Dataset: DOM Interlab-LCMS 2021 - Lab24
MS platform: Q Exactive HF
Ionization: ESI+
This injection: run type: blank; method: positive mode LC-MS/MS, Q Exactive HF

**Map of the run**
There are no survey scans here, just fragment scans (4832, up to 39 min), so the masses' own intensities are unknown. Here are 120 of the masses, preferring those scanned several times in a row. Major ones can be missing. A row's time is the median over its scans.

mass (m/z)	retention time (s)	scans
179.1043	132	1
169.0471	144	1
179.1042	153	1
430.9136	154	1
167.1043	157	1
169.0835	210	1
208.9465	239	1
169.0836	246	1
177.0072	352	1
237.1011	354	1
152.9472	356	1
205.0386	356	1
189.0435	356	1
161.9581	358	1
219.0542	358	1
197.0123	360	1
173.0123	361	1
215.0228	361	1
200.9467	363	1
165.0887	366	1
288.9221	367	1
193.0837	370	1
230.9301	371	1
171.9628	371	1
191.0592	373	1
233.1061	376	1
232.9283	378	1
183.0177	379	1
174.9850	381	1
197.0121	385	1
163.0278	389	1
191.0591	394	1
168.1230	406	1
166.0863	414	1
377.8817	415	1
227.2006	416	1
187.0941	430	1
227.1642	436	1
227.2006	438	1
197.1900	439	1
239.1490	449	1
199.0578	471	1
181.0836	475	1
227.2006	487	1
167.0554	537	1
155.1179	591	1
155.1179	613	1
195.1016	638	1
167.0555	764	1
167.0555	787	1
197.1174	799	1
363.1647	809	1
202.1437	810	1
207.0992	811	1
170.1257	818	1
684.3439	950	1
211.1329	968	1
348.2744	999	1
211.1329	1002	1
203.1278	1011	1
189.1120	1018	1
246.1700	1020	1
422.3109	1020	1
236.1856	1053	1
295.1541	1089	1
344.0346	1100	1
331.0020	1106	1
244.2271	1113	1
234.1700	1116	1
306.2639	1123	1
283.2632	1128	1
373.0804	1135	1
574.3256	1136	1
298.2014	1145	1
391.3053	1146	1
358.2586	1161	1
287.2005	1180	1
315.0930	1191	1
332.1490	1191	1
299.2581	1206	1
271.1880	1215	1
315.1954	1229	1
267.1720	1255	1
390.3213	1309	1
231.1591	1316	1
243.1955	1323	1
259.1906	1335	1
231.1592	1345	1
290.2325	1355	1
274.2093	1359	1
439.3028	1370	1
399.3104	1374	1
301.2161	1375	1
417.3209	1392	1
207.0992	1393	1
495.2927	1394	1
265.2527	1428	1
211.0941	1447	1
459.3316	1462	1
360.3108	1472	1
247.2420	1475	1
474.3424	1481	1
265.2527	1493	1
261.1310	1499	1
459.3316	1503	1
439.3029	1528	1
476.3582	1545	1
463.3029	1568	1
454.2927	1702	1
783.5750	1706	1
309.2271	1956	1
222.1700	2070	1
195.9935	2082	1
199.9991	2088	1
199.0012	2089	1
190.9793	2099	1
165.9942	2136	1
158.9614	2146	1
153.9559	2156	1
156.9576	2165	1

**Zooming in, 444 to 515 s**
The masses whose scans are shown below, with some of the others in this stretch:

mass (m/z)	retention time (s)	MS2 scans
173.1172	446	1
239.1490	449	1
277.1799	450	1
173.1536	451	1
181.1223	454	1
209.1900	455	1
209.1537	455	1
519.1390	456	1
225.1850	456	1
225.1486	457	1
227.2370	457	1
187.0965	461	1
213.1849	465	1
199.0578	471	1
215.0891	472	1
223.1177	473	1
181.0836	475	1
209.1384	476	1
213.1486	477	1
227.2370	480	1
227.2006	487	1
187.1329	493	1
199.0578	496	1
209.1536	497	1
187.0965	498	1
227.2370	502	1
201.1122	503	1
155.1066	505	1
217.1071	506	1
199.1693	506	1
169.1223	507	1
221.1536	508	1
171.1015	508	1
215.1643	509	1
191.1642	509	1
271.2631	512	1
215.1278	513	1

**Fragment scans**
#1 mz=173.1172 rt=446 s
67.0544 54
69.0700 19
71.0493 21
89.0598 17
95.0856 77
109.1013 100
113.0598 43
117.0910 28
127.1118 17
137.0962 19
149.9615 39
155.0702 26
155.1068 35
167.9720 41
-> Composition C9H17O3+; not identified further.
Annotated peaks:
  155.1068 C9H15O2+
  137.0962 C9H13O+
  127.1118 C8H15O+
  117.0910 C6H13O2+
  113.0598 C6H9O2+
  109.1013 C8H13+
  95.0856 C7H11+
  89.0598 C4H9O2+
  71.0493 C4H7O+
  69.0700 C5H9+
  67.0544 C5H7+

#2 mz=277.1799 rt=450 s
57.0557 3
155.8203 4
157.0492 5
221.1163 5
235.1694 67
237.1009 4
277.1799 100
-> Composition C17H25O3+; not identified further.
Annotated peaks:
  277.1799 precursor
  235.1694 C15H23O2+

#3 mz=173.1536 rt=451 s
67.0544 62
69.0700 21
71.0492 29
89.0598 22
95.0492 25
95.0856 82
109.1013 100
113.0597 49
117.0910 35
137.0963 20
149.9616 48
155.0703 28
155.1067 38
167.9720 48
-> C10H21O2+; most likely C10H20O2 as [M+H]+. No structure assigned.
Annotated peaks:
  117.0910 C6H13O2+
  109.1013 C8H13+
  95.0856 C7H11+
  71.0492 C4H7O+
  69.0700 C5H9+
  67.0544 C5H7+

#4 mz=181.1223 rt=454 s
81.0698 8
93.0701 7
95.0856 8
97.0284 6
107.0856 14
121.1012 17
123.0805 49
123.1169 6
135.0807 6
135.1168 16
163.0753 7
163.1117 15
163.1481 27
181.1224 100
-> Composition C11H17O2+; not identified further.
Annotated peaks:
  181.1224 precursor
  163.1117 C11H15O+
  135.1168 C10H15+
  135.0807 C9H11O+
  123.1169 C9H15+
  123.0805 C8H11O+
  121.1012 C9H13+
  107.0856 C8H11+
  97.0284 C5H5O2+
  95.0856 C7H11+
  93.0701 C7H9+
  81.0698 C6H9+

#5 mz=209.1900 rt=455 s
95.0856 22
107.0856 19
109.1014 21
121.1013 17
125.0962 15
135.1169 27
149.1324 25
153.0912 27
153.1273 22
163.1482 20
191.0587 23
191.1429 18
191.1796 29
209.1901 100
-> Composition C14H25O+; not identified further.
Annotated peaks:
  209.1901 precursor
  191.1796 C14H23+
  163.1482 C12H19+
  153.1273 C10H17O+
  149.1324 C11H17+
  135.1169 C10H15+
  125.0962 C8H13O+
  121.1013 C9H13+
  109.1014 C8H13+
  107.0856 C8H11+
  95.0856 C7H11+

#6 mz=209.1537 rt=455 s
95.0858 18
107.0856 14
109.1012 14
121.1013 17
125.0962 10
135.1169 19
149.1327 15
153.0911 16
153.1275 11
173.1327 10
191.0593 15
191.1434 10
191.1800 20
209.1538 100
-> Composition C13H21O2+; not identified further.
Annotated peaks:
  209.1538 precursor
  191.1434 C13H19O+
  173.1327 C13H17+
  153.1275 C10H17O+
  153.0911 C9H13O2+
  149.1327 C11H17+
  135.1169 C10H15+
  125.0962 C8H13O+
  121.1013 C9H13+
  109.1012 C8H13+
  107.0856 C8H11+
  95.0858 C7H11+

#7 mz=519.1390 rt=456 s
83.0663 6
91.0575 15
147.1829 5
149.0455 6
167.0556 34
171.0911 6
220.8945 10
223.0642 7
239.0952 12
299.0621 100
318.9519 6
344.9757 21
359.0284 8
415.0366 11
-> Reads as siloxane background ion.

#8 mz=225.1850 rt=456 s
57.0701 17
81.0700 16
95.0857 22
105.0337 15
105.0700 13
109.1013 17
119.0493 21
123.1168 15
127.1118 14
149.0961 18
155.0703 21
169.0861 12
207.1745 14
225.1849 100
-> Composition C14H25O2+; not identified further.
Annotated peaks:
  225.1849 precursor
  207.1745 C14H23O+
  127.1118 C8H15O+
  123.1168 C9H15+
  109.1013 C8H13+
  105.0700 C8H9+
  95.0857 C7H11+
  81.0700 C6H9+
  57.0701 C4H9+

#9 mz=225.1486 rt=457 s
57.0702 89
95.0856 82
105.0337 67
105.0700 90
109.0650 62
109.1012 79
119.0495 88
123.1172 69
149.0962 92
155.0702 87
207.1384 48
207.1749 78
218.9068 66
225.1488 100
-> Composition C13H21O3+; not identified further.
Annotated peaks:
  225.1488 precursor
  207.1384 C13H19O2+
  155.0702 C8H11O3+
  149.0962 C10H13O+
  123.1172 C9H15+
  119.0495 C8H7O+
  109.1012 C8H13+
  109.0650 C7H9O+
  105.0700 C8H9+
  105.0337 C7H5O+
  95.0856 C7H11+
  57.0702 C4H9+

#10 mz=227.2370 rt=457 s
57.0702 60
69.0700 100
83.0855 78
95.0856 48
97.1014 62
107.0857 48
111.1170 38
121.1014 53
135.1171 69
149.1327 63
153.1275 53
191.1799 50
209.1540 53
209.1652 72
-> C15H31O+; most likely C15H30O as [M+H]+. No structure assigned.

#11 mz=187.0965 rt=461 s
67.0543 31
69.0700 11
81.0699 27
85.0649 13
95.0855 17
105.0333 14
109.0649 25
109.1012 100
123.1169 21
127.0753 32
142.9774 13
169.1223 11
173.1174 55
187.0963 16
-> C9H15O4+; most likely C9H14O4 as [M+H]+. No structure assigned.
Annotated peaks:
  187.0963 precursor
  127.0753 C7H11O2+
  109.1012 C8H13+
  109.0649 C7H9O+
  105.0333 C7H5O+
  95.0855 C7H11+
  85.0649 C5H9O+
  81.0699 C6H9+
  69.0700 C5H9+
  67.0543 C5H7+

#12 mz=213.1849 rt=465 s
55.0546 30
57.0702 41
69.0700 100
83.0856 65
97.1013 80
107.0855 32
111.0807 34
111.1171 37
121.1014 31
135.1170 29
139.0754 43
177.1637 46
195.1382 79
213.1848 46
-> C13H25O2+; most likely C13H24O2 as [M+H]+. No structure assigned.
Annotated peaks:
  213.1848 precursor
  177.1637 C13H21+
  135.1170 C10H15+
  111.1171 C8H15+
  111.0807 C7H11O+
  107.0855 C8H11+
  97.1013 C7H13+
  83.0856 C6H11+
  69.0700 C5H9+
  57.0702 C4H9+
  55.0546 C4H7+

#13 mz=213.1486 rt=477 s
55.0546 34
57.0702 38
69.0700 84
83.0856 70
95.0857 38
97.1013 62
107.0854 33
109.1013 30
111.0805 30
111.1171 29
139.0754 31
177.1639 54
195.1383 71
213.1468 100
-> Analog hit: 12-Hydroxy lauric acid | O=C(O)CCCCCCCCCCCO | [M+H-2H2O]+ | delta +31.9898 | +O2. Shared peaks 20, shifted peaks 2. That gives C12H21O3+. Treat the relationship as a lead only.
Annotated peaks:
  213.1468 precursor
  195.1383 C12H19O2+
  139.0754 C8H11O2+
  111.1171 C8H15+
  111.0805 C7H11O+
  109.1013 C8H13+
  107.0854 C8H11+
  97.1013 C7H13+
  95.0857 C7H11+
  83.0856 C6H11+
  69.0700 C5H9+
  57.0702 C4H9+
  55.0546 C4H7+

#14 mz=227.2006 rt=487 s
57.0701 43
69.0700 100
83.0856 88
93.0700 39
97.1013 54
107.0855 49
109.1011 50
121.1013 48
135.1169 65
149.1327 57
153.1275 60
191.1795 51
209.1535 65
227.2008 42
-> C14H27O2+; most likely C14H26O2 as [M+H]+. No structure assigned.
Annotated peaks:
  227.2008 precursor
  191.1795 C14H23+
  153.1275 C10H17O+
  149.1327 C11H17+
  121.1013 C9H13+
  109.1011 C8H13+
  107.0855 C8H11+
  97.1013 C7H13+
  93.0700 C7H9+
  83.0856 C6H11+
  69.0700 C5H9+
  57.0701 C4H9+

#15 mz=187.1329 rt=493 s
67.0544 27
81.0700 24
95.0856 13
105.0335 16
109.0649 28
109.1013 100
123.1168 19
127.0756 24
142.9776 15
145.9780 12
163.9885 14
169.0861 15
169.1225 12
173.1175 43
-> C10H19O3+; most likely C10H18O3 as [M+H]+. No structure assigned.
Annotated peaks:
  173.1175 C9H17O3+
  169.1225 C10H17O2+
  127.0756 C7H11O2+
  123.1168 C9H15+
  109.1013 C8H13+
  109.0649 C7H9O+
  95.0856 C7H11+
  81.0700 C6H9+
  67.0544 C5H7+

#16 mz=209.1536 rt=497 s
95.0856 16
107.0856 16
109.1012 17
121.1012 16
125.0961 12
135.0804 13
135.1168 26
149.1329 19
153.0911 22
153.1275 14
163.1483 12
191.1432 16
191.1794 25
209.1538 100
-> Composition C13H21O2+; not identified further.
Annotated peaks:
  209.1538 precursor
  191.1432 C13H19O+
  163.1483 C12H19+
  153.1275 C10H17O+
  153.0911 C9H13O2+
  149.1329 C11H17+
  135.1168 C10H15+
  135.0804 C9H11O+
  125.0961 C8H13O+
  121.1012 C9H13+
  109.1012 C8H13+
  107.0856 C8H11+
  95.0856 C7H11+

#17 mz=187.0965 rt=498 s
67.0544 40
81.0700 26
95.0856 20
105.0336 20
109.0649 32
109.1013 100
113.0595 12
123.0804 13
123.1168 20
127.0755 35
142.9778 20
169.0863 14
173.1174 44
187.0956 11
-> C9H15O4+; most likely C9H14O4 as [M+H]+. No structure assigned.
Annotated peaks:
  187.0956 precursor
  169.0863 C9H13O3+
  127.0755 C7H11O2+
  123.0804 C8H11O+
  113.0595 C6H9O2+
  109.1013 C8H13+
  109.0649 C7H9O+
  105.0336 C7H5O+
  95.0856 C7H11+
  81.0700 C6H9+
  67.0544 C5H7+

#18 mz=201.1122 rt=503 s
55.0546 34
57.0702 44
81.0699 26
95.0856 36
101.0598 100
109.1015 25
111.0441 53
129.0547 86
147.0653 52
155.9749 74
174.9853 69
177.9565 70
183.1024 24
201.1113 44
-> Composition C10H17O4+; not identified further.
Annotated peaks:
  201.1113 precursor
  183.1024 C10H15O3+
  147.0653 C6H11O4+
  129.0547 C6H9O3+
  111.0441 C6H7O2+
  109.1015 C8H13+
  101.0598 C5H9O2+
  95.0856 C7H11+
  81.0699 C6H9+
  57.0702 C4H9+
  55.0546 C4H7+

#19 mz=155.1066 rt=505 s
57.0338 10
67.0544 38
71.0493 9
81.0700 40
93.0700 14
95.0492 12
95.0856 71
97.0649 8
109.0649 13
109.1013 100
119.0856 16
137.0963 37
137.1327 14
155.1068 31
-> C9H15O2+; most likely C9H14O2 as [M+H]+. No structure assigned.
Annotated peaks:
  155.1068 precursor
  137.0963 C9H13O+
  119.0856 C9H11+
  109.1013 C8H13+
  109.0649 C7H9O+
  97.0649 C6H9O+
  95.0856 C7H11+
  95.0492 C6H7O+
  93.0700 C7H9+
  81.0700 C6H9+
  71.0493 C4H7O+
  67.0544 C5H7+
  57.0338 C3H5O+
Candidates for C9H14O2 [M+H]+, with the chance of each:
  5-pent-1-enyloxolan-2-one, CCCC=CC1CCC(=O)O1, p=18%
  not listed, p=82%

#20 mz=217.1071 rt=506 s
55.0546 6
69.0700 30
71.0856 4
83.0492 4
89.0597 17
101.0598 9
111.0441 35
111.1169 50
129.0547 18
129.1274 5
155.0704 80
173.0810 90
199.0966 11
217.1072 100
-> Tentative composition C10H17O5+.
Annotated peaks:
  217.1072 precursor
  199.0966 C10H15O4+
  173.0810 C8H13O4+
  155.0704 C8H11O3+
  129.1274 C8H17O+
  129.0547 C6H9O3+
  111.1169 C8H15+
  111.0441 C6H7O2+
  101.0598 C5H9O2+
  89.0597 C4H9O2+
  83.0492 C5H7O+
  71.0856 C5H11+
  69.0700 C5H9+
  55.0546 C4H7+

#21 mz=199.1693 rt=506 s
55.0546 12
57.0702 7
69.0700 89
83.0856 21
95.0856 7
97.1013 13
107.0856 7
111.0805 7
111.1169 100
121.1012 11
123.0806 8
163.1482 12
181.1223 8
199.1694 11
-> C12H23O2+; most likely C12H22O2 as [M+H]+. No structure assigned.
Annotated peaks:
  199.1694 precursor
  163.1482 C12H19+
  121.1012 C9H13+
  111.1169 C8H15+
  111.0805 C7H11O+
  107.0856 C8H11+
  97.1013 C7H13+
  95.0856 C7H11+
  83.0856 C6H11+
  69.0700 C5H9+
  57.0702 C4H9+
  55.0546 C4H7+

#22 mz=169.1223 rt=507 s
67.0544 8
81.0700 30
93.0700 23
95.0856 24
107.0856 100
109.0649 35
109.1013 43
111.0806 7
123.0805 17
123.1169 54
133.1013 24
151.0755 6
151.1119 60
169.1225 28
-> Composition C10H17O2+; not identified further.
Annotated peaks:
  169.1225 precursor
  151.1119 C10H15O+
  133.1013 C10H13+
  123.1169 C9H15+
  123.0805 C8H11O+
  111.0806 C7H11O+
  109.1013 C8H13+
  109.0649 C7H9O+
  107.0856 C8H11+
  95.0856 C7H11+
  93.0700 C7H9+
  81.0700 C6H9+
  67.0544 C5H7+

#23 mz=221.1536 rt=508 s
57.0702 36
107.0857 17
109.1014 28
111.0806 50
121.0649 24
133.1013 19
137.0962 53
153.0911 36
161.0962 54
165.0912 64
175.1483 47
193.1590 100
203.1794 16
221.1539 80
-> Composition C14H21O2+; not identified further.
Annotated peaks:
  221.1539 precursor
  193.1590 C13H21O+
  175.1483 C13H19+
  165.0912 C10H13O2+
  161.0962 C11H13O+
  153.0911 C9H13O2+
  137.0962 C9H13O+
  133.1013 C10H13+
  121.0649 C8H9O+
  111.0806 C7H11O+
  109.1014 C8H13+
  107.0857 C8H11+
  57.0702 C4H9+

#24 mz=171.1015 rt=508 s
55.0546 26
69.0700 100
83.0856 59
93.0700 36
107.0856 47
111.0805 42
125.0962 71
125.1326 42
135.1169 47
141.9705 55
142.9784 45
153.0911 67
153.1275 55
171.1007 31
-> Composition C9H15O3+; not identified further.
Annotated peaks:
  171.1007 precursor
  153.0911 C9H13O2+
  125.0962 C8H13O+
  111.0805 C7H11O+
  107.0856 C8H11+
  93.0700 C7H9+
  83.0856 C6H11+
  69.0700 C5H9+
  55.0546 C4H7+

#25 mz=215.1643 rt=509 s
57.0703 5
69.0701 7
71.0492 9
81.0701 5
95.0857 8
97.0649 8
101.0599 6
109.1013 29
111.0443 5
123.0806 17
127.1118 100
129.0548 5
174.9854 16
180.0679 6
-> C12H23O3+; most likely C12H22O3 as [M+H]+. No structure assigned.
Annotated peaks:
  129.0548 C6H9O3+
  127.1118 C8H15O+
  111.0443 C6H7O2+
  109.1013 C8H13+
  101.0599 C5H9O2+
  97.0649 C6H9O+
  95.0857 C7H11+
  81.0701 C6H9+
  71.0492 C4H7O+
  69.0701 C5H9+
  57.0703 C4H9+

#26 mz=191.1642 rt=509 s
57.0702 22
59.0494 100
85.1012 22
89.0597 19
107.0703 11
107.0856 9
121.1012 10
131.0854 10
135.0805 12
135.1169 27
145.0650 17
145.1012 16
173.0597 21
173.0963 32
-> C10H23O3+; most likely C10H22O3 as [M+H]+. No structure assigned. Likely class: Organooxygen compounds.
Annotated peaks:
  121.1012 C9H13+
  107.0856 C8H11+
  107.0703 C4H11O3+
  89.0597 C4H9O2+
  85.1012 C6H13+
  59.0494 C3H7O+
  57.0702 C4H9+

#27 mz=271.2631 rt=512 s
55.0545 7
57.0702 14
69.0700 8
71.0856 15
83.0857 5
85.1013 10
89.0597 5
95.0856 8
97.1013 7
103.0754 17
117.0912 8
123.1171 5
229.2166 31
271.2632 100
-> C17H35O2+; most likely C17H34O2 as [M+H]+. No structure assigned. Likely class: Fatty Acyls.
Annotated peaks:
  271.2632 precursor
  229.2166 C14H29O2+
  123.1171 C9H15+
  117.0912 C6H13O2+
  103.0754 C5H11O2+
  97.1013 C7H13+
  95.0856 C7H11+
  85.1013 C6H13+
  83.0857 C6H11+
  71.0856 C5H11+
  69.0700 C5H9+
  57.0702 C4H9+
  55.0545 C4H7+
Candidates for C17H34O2 [M+H]+, with the chance of each:
  Isopropyl myristate, CCCCCCCCCCCCCC(=O)OC(C)C, p=19%
  Propyl tetradecanoate, CCCCCCCCCCCCCC(=O)OCCC, p=6%
  not listed, p=75%

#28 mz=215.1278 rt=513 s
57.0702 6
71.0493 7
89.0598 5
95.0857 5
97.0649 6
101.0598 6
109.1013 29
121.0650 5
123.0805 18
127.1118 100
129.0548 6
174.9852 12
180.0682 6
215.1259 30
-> Composition C11H19O4+; not identified further.
Annotated peaks:
  215.1259 precursor
  129.0548 C6H9O3+
  127.1118 C8H15O+
  123.0805 C8H11O+
  121.0650 C8H9O+
  109.1013 C8H13+
  101.0598 C5H9O2+
  97.0649 C6H9O+
  95.0857 C7H11+
  89.0598 C4H9O2+
  71.0493 C4H7O+
  57.0702 C4H9+

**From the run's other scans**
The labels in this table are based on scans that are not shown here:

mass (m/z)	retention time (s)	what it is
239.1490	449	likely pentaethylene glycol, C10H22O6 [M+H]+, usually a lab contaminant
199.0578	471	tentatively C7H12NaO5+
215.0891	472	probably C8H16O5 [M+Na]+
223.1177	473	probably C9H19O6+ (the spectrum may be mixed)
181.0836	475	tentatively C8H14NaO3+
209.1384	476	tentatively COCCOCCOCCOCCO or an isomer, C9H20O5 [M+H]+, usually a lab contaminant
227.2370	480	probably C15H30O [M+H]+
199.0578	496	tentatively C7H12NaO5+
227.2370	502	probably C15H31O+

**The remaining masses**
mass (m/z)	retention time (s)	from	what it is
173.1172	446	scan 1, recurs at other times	C9H17O3+ (perhaps background, or a peak's tail)
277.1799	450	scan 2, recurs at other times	C17H25O3+ (perhaps background, or a peak's tail)
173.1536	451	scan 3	probably C10H20O2 [M+H]+
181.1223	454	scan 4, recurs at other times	C11H17O2+ (perhaps background, or a peak's tail)
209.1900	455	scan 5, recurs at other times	C14H25O+ (perhaps background, or a peak's tail)
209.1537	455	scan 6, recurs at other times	C13H21O2+ (perhaps background, or a peak's tail)
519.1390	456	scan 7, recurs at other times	probably a siloxane background ion (perhaps background, or a peak's tail)
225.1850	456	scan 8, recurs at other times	C14H25O2+ (perhaps background, or a peak's tail)
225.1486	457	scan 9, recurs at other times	C13H21O3+ (perhaps background, or a peak's tail)
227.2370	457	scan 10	probably C15H30O [M+H]+
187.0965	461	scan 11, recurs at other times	probably C9H14O4 [M+H]+ (perhaps background, or a peak's tail)
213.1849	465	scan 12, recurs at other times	probably C13H24O2 [M+H]+ (perhaps background, or a peak's tail)
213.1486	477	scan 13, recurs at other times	C12H21O3+ (perhaps background, or a peak's tail)
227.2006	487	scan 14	probably C14H26O2 [M+H]+
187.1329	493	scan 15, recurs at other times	probably C10H18O3 [M+H]+ (perhaps background, or a peak's tail)
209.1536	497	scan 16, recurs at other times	C13H21O2+ (perhaps background, or a peak's tail)
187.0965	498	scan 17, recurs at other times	probably C9H14O4 [M+H]+ (perhaps background, or a peak's tail)
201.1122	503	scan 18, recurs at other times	C10H17O4+ (perhaps background, or a peak's tail)
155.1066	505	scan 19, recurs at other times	probably C9H14O2 [M+H]+ (perhaps background, or a peak's tail)
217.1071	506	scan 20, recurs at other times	tentatively C10H17O5+ (perhaps background, or a peak's tail)
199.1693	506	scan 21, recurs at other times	probably C12H22O2 [M+H]+ (perhaps background, or a peak's tail)
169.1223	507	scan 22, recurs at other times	C10H17O2+ (perhaps background, or a peak's tail)
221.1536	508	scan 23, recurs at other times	C14H21O2+ (perhaps background, or a peak's tail)
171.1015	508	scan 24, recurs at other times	C9H15O3+ (perhaps background, or a peak's tail)
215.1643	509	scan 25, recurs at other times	probably C12H22O3 [M+H]+ (perhaps background, or a peak's tail)
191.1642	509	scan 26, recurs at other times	probably C10H22O3 [M+H]+ (perhaps background, or a peak's tail)
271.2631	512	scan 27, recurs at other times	probably C17H34O2 [M+H]+ (perhaps background, or a peak's tail)
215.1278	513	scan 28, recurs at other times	C11H19O4+ (perhaps background, or a peak's tail)